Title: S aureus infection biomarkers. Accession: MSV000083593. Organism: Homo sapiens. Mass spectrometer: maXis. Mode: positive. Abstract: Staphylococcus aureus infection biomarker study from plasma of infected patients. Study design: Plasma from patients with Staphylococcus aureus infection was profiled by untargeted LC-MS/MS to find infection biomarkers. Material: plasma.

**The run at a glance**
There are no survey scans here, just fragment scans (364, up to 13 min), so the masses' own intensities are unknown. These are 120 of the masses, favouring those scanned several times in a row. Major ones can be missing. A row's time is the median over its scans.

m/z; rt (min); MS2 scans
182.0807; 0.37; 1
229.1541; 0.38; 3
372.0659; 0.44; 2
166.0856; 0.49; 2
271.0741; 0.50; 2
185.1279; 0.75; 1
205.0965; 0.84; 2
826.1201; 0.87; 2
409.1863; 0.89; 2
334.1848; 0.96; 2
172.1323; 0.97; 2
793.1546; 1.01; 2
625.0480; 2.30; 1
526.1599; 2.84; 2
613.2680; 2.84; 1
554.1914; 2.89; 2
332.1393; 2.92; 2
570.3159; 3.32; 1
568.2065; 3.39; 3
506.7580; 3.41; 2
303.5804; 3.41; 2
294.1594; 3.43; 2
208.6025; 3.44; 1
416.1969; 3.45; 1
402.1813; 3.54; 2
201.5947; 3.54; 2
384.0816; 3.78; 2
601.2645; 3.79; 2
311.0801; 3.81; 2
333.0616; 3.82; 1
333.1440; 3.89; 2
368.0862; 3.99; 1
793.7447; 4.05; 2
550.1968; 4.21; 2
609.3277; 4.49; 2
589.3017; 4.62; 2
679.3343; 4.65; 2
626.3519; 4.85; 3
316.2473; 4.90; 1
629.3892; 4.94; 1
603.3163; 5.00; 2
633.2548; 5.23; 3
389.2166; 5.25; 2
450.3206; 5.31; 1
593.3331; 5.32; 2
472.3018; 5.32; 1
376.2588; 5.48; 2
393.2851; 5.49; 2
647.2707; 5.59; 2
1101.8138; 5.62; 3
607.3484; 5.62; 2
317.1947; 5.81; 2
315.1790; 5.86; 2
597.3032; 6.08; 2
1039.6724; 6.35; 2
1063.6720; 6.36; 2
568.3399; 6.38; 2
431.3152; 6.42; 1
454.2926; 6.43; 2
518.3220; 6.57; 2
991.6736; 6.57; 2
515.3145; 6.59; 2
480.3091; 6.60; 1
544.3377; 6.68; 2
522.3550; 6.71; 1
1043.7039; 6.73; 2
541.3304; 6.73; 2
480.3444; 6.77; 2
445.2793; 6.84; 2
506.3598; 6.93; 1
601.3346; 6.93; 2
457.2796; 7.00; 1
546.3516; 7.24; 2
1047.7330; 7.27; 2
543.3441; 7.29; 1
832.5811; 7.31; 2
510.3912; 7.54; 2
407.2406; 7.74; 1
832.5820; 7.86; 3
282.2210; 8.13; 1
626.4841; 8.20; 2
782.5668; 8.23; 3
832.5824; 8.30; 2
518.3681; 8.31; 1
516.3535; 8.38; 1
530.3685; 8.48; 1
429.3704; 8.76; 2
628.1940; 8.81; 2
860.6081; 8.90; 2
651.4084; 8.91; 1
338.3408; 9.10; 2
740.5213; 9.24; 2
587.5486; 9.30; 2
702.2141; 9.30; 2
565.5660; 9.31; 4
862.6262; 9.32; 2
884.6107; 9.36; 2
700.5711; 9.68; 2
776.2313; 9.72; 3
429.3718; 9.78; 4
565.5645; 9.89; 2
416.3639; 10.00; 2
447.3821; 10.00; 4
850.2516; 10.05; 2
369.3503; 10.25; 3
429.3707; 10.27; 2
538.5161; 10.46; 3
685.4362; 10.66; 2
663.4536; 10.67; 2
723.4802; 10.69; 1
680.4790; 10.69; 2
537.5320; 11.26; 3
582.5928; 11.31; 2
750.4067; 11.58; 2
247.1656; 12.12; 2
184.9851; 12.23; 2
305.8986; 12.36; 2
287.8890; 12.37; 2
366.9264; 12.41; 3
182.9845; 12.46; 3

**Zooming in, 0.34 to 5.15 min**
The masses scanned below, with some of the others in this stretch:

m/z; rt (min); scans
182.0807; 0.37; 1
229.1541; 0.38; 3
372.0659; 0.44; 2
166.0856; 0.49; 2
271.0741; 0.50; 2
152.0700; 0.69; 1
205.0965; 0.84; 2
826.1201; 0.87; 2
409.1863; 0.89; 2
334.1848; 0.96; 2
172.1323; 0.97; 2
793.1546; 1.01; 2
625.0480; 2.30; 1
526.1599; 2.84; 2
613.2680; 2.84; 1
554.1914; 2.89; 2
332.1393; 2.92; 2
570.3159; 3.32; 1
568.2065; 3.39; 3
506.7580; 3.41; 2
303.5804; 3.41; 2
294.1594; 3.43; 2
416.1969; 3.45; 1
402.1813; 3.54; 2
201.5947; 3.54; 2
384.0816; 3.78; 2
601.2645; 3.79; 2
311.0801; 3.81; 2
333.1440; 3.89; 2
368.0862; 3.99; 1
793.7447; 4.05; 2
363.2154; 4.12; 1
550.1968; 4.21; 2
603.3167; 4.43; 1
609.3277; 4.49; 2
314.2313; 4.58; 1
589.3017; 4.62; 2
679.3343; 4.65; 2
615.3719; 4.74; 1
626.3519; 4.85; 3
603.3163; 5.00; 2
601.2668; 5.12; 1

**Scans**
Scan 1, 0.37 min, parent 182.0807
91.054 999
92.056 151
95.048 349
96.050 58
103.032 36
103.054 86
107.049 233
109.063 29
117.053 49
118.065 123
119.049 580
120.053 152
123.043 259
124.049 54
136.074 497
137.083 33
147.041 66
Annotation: Neutral formula C9H11NO3 ([M+H]+); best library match Tyrosine, SMILES NC(Cc1ccc(O)cc1)C(=O)O. Could also be 3-Hydroxyphenylalanine (NC(Cc1cccc(O)c1)C(=O)O).
Fragment ions:
91.054 C7H7+ loss of C2H5NO3
95.048 C6H7O+ loss of C3H5NO2
103.054 C8H7+ loss of CH5NO3
107.049 C7H7O+ loss of C2H5NO2
117.053 C5H9O3+ loss of C4H3N
118.065 C8H8N+ loss of CH2O2 + H2O
119.049 C8H7O+ loss of CH5NO2
123.043 C7H7O2+ loss of C2H5NO

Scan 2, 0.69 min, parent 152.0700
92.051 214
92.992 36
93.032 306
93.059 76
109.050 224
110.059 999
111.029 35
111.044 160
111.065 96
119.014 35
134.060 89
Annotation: Acetaminophen, CC(=O)Nc1ccc(O)cc1; C8H9NO2, [M+H]+. No standard was run.
Fragment ions:
93.032 C6H5O+ (*c1ccc(O)cc1)
110.059 C6H8NO+ loss of C2H2O
111.044 C6H7O2+ loss of C2H3N
134.060 C8H8NO+ loss of H2O
Chance of each structure for C8H9NO2 [M+H]+:
Acetaminophen, CC(=O)Nc1ccc(O)cc1 (0.95)
other (0.05)

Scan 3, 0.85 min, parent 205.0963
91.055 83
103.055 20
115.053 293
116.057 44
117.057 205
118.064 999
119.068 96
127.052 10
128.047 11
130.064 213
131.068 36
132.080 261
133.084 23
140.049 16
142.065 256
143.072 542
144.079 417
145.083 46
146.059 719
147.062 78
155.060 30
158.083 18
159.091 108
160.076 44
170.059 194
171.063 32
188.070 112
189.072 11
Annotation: Level 2: Tryptophan | C11H12N2O2 | [M+H]+ | NC(Cc1c[nH]c2ccccc12)C(=O)O.
Fragment ions:
91.055 C7H7+
115.053 C9H7+ loss of C2H6N2O2
117.057 C8H7N+•
118.064 C8H8N+ (*c1c[nH]c2ccccc12)
130.064 C9H8N+ indolylmethyl (quinolinium)
132.080 C9H10N+ (*Cc1c[nH]c2ccccc12)
142.065 C10H8N+ loss of CH5NO2
143.072 C10H9N+•
144.079 C10H10N+ loss of CH3NO2
146.059 C9H8NO+ loss of C2H5NO
159.091 C10H11N2+ tryptophan immonium
170.059 C11H8NO+ loss of H2O + NH3
188.070 C11H10NO2+ loss of NH3

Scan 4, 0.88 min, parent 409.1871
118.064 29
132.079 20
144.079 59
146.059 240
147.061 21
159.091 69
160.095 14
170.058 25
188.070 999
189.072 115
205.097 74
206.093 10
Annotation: Ion formula C22H25N4O4+; adduct and structure open.
Fragment ions:
144.079 C10H10N+
146.059 C9H8NO+
159.091 C10H11N2+
188.070 C11H10NO2+
205.097 C11H13N2O2+

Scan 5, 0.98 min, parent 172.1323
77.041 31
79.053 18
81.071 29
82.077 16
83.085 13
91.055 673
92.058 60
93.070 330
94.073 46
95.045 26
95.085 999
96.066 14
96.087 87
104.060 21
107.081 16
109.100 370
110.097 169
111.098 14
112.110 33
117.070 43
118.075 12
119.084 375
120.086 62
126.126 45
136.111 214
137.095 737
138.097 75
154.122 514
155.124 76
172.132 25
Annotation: [M+H]+ of gabapentin (C9H17NO2); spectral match. C1CCCC(CN)(CC(=O)O)C1.
Fragment ions:
81.071 C6H9+ loss of C3H9NO2
91.055 C7H7+
93.070 C7H9+
95.085 C7H11+ loss of C2H7NO2
109.100 C8H13+ loss of CH5NO2
110.097 C7H12N+ loss of C2H6O2
119.084 C9H11+ loss of 2 H2O + NH3
126.126 C8H16N+ loss of CH2O2
136.111 C9H14N+ loss of 2 H2O
137.095 C9H13O+ loss of H2O + NH3
154.122 C9H16NO+ loss of H2O
172.132 C9H18NO2+ (precursor)

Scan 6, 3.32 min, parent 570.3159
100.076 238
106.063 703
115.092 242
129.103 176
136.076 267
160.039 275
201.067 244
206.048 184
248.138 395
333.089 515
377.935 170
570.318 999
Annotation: By mass alone: 136.076 C8H10NO+, 100.076 C5H10NO+.

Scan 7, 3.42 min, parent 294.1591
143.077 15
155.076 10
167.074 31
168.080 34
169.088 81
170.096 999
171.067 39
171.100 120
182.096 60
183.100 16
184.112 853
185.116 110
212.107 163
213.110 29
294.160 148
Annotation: ondansetron, C18H19N3O, [M+H]+, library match (level 2). SMILES Cc1nccn1CC1CCc2c(c3ccccc3n2C)C1=O.
Fragment ions:
168.080 C12H10N+
170.096 C12H12N+
182.096 C13H12N+
184.112 C13H14N+
212.107 C14H14NO+ (*CC1CCc2c(c3ccccc3n2C)C1=O)
294.160 C18H20N3O+ (precursor)

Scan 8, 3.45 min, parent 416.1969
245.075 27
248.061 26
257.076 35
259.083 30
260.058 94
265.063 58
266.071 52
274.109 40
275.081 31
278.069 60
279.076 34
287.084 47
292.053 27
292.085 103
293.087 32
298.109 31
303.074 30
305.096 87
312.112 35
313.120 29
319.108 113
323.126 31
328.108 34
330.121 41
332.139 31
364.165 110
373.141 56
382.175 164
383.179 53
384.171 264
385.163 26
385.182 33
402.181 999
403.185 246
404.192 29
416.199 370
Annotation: Probably not a sample metabolite as such: iron adduct ion, FeC18H36N2O5+.

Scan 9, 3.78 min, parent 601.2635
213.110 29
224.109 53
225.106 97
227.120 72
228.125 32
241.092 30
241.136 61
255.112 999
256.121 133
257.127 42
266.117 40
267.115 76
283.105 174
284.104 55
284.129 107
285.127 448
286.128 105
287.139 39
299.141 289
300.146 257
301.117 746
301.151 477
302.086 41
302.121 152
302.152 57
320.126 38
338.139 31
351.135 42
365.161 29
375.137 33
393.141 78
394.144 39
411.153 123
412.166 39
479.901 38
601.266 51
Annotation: C33H37N4O7+; most likely C33H36N4O7 as [M+H]+. No structure assigned. Likely class: Tetrapyrroles and derivatives.
Fragment ions:
225.106 C7H17N2O6+
255.112 C15H15N2O2+
256.121 C15H16N2O2+•
257.127 C15H17N2O2+
266.117 C17H16NO2+
267.115 C21H15+
284.129 C17H18NO3+
285.127 C21H17O+
299.141 C22H19O+
300.146 C17H20N2O3+•
301.117 C16H17N2O4+
301.151 C12H21N4O5+
411.153 C22H23N2O6+
601.266 C33H37N4O7+ (precursor)

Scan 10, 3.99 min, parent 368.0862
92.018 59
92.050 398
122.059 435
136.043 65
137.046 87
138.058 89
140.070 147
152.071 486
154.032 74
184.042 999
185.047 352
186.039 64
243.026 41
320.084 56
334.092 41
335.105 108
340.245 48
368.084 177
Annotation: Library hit: Pantoprazole sulfide; C16H15F2N3O3S; [M+H]+; COc1ccnc(CSc2nc3cc(OC(F)F)ccc3[nH]2)c1OC.
Fragment ions:
122.059 C7H8NO+
138.058 C4H12NO2S+
320.084 C15H12F2N3O3+ loss of CH4S
335.105 C16H15F2N3O3+•
368.084 C16H16F2N3O3S+ (precursor)

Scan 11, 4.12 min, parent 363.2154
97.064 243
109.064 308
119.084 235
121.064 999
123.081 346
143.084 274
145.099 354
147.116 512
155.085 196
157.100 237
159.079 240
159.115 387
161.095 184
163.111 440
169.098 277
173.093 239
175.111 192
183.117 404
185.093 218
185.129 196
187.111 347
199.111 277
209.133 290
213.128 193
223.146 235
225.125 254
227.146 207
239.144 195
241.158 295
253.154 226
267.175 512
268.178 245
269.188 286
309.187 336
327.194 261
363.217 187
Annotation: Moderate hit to Hydrocortisone, C1CC2C3CCC4=CC(=O)CCC4(C)C3C(O)CC2(C)C1(O)C(=O)CO; C21H30O5 as [M+H]+. The formula is firmer than the structure.
Fragment ions:
97.064 C6H9O+
109.064 C7H9O+
119.084 C9H11+
121.064 C8H9O+
123.081 C8H11O+
143.084 C11H11+
147.116 C11H15+
155.085 C12H11+
157.100 C12H13+
159.079 C11H11O+
159.115 C12H15+
161.095 C11H13O+
163.111 C11H15O+
175.111 C12H15O+
183.117 C14H15+
187.111 C13H15O+
213.128 C15H17O+
241.158 C17H21O+
267.175 C19H23O+
269.188 C19H25O+ loss of C2H6O4
363.217 C21H31O5+ (precursor)

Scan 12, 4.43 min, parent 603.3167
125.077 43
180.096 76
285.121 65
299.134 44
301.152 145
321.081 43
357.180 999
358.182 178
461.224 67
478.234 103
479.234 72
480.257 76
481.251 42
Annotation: C34H43N4O6+; most likely C34H42N4O6 as [M+H]+. No structure assigned.
Fragment ions:
180.096 C5H14N3O4+
285.121 C16H17N2O3+
299.134 C12H19N4O5+
301.152 C17H21N2O3+
321.081 C13H13N4O6+
357.180 C20H25N2O4+
461.224 C31H29N2O2+
479.234 C31H31N2O3+

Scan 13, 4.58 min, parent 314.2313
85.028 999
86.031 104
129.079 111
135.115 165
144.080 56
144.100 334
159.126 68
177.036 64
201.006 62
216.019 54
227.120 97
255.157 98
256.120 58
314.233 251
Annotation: CAR 10:1, C17H31NO4, [M+H]+; acylcarnitine by its class-specific fragments.
Fragment ions:
85.028 C4H5O2+
135.115 C10H15+
144.080 C10H10N+
144.100 C7H14NO2+
255.157 C14H23O4+ loss of C3H9N
314.233 C17H32NO4+ (precursor)

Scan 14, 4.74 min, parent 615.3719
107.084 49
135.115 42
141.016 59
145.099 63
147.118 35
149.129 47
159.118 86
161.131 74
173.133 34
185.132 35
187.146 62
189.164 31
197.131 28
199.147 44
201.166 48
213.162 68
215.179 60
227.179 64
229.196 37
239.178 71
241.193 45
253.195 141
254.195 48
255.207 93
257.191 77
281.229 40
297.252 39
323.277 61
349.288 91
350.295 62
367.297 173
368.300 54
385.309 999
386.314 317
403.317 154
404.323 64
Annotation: C32H55O11+; most likely C32H54O11 as [M+H]+. No structure assigned. Likely class: Steroids and steroid derivatives.
Fragment ions:
187.146 C14H19+
199.147 C15H19+
213.162 C16H21+
215.179 C16H23+
227.179 C17H23+
239.178 C18H23+
241.193 C18H25+
253.195 C19H25+
257.191 C18H25O+
385.309 C26H41O2+
403.317 C26H43O3+

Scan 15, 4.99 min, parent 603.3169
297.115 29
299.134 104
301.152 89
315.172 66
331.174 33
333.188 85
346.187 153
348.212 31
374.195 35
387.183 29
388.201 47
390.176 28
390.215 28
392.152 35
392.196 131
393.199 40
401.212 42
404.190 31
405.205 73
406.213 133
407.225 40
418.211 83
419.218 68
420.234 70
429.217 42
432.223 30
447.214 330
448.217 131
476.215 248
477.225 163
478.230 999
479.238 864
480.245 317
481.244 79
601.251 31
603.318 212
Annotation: C34H43N4O6+; most likely C34H42N4O6 as [M+H]+. No structure assigned.
Fragment ions:
299.134 C12H19N4O5+
301.152 C17H21N2O3+
315.172 C23H23O+
346.187 C19H26N2O4+•
388.201 C24H26N3O2+
392.196 C23H26N3O3+
401.212 C27H29O3+
405.205 C26H29O4+
407.225 C20H31N4O5+
418.211 C25H28N3O3+
420.234 C23H34NO6+
447.214 C28H31O5+
476.215 C27H30N3O5+
477.225 C29H33O6+
478.230 C27H32N3O5+
479.238 C29H35O6+
480.245 C27H34N3O5+
603.318 C34H43N4O6+ (precursor)

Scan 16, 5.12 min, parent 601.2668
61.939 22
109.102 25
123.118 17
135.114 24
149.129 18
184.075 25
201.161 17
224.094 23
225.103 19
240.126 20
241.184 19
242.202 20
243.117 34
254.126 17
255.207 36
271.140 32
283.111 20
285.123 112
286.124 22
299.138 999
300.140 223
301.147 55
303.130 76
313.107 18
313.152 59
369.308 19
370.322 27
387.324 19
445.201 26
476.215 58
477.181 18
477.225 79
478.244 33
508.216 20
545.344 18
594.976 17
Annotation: C33H37N4O7+; most likely C33H36N4O7 as [M+H]+. No structure assigned. Likely class: Tetrapyrroles and derivatives.
Fragment ions:
285.123 C16H17N2O3+
299.138 C17H19N2O3+
301.147 C12H21N4O5+
303.130 C11H19N4O6+
313.152 C18H21N2O3+
476.215 C27H30N3O5+

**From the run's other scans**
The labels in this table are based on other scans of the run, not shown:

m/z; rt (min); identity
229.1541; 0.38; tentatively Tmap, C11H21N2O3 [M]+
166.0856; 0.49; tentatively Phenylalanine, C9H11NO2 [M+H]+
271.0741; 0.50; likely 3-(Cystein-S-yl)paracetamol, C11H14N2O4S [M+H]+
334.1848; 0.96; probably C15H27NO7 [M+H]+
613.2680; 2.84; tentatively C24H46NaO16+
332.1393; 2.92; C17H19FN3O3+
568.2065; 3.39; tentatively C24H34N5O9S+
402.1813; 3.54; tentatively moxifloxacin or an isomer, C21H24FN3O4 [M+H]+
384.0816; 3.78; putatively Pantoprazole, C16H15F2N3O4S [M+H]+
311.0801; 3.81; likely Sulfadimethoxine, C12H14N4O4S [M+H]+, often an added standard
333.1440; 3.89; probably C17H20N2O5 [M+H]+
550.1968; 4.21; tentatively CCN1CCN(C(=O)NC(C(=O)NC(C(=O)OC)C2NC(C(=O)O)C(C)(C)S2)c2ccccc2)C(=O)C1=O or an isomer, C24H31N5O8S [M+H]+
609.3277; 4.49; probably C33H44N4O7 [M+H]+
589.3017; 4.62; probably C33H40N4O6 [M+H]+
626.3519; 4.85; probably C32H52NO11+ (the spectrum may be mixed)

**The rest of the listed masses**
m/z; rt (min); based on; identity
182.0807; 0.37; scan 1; putatively Tyrosine or an isomer, C9H11NO3 [M+H]+
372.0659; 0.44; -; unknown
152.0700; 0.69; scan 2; Acetaminophen, C8H9NO2 [M+H]+
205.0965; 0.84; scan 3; putatively Tryptophan, C11H12N2O2 [M+H]+
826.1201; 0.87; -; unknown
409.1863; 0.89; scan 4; C22H25N4O4+
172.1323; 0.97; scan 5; putatively gabapentin, C9H17NO2 [M+H]+
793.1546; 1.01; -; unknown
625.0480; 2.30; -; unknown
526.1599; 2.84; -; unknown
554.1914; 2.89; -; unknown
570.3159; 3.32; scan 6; unknown
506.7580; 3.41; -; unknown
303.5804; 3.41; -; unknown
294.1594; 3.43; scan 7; putatively ondansetron, C18H19N3O [M+H]+
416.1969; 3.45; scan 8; probably an iron adduct ion
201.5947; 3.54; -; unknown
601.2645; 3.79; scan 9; probably C33H36N4O7 [M+H]+
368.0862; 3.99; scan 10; putatively Pantoprazole sulfide, C16H15F2N3O3S [M+H]+
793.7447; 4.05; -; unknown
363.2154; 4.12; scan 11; tentatively Hydrocortisone or an isomer, C21H30O5 [M+H]+
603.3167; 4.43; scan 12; probably C34H42N4O6 [M+H]+
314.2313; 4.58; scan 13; CAR 10:1, C17H31NO4 [M+H]+
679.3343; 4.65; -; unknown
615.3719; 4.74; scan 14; probably C32H54O11 [M+H]+
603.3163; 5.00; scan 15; probably C34H42N4O6 [M+H]+
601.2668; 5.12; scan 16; probably C33H36N4O7 [M+H]+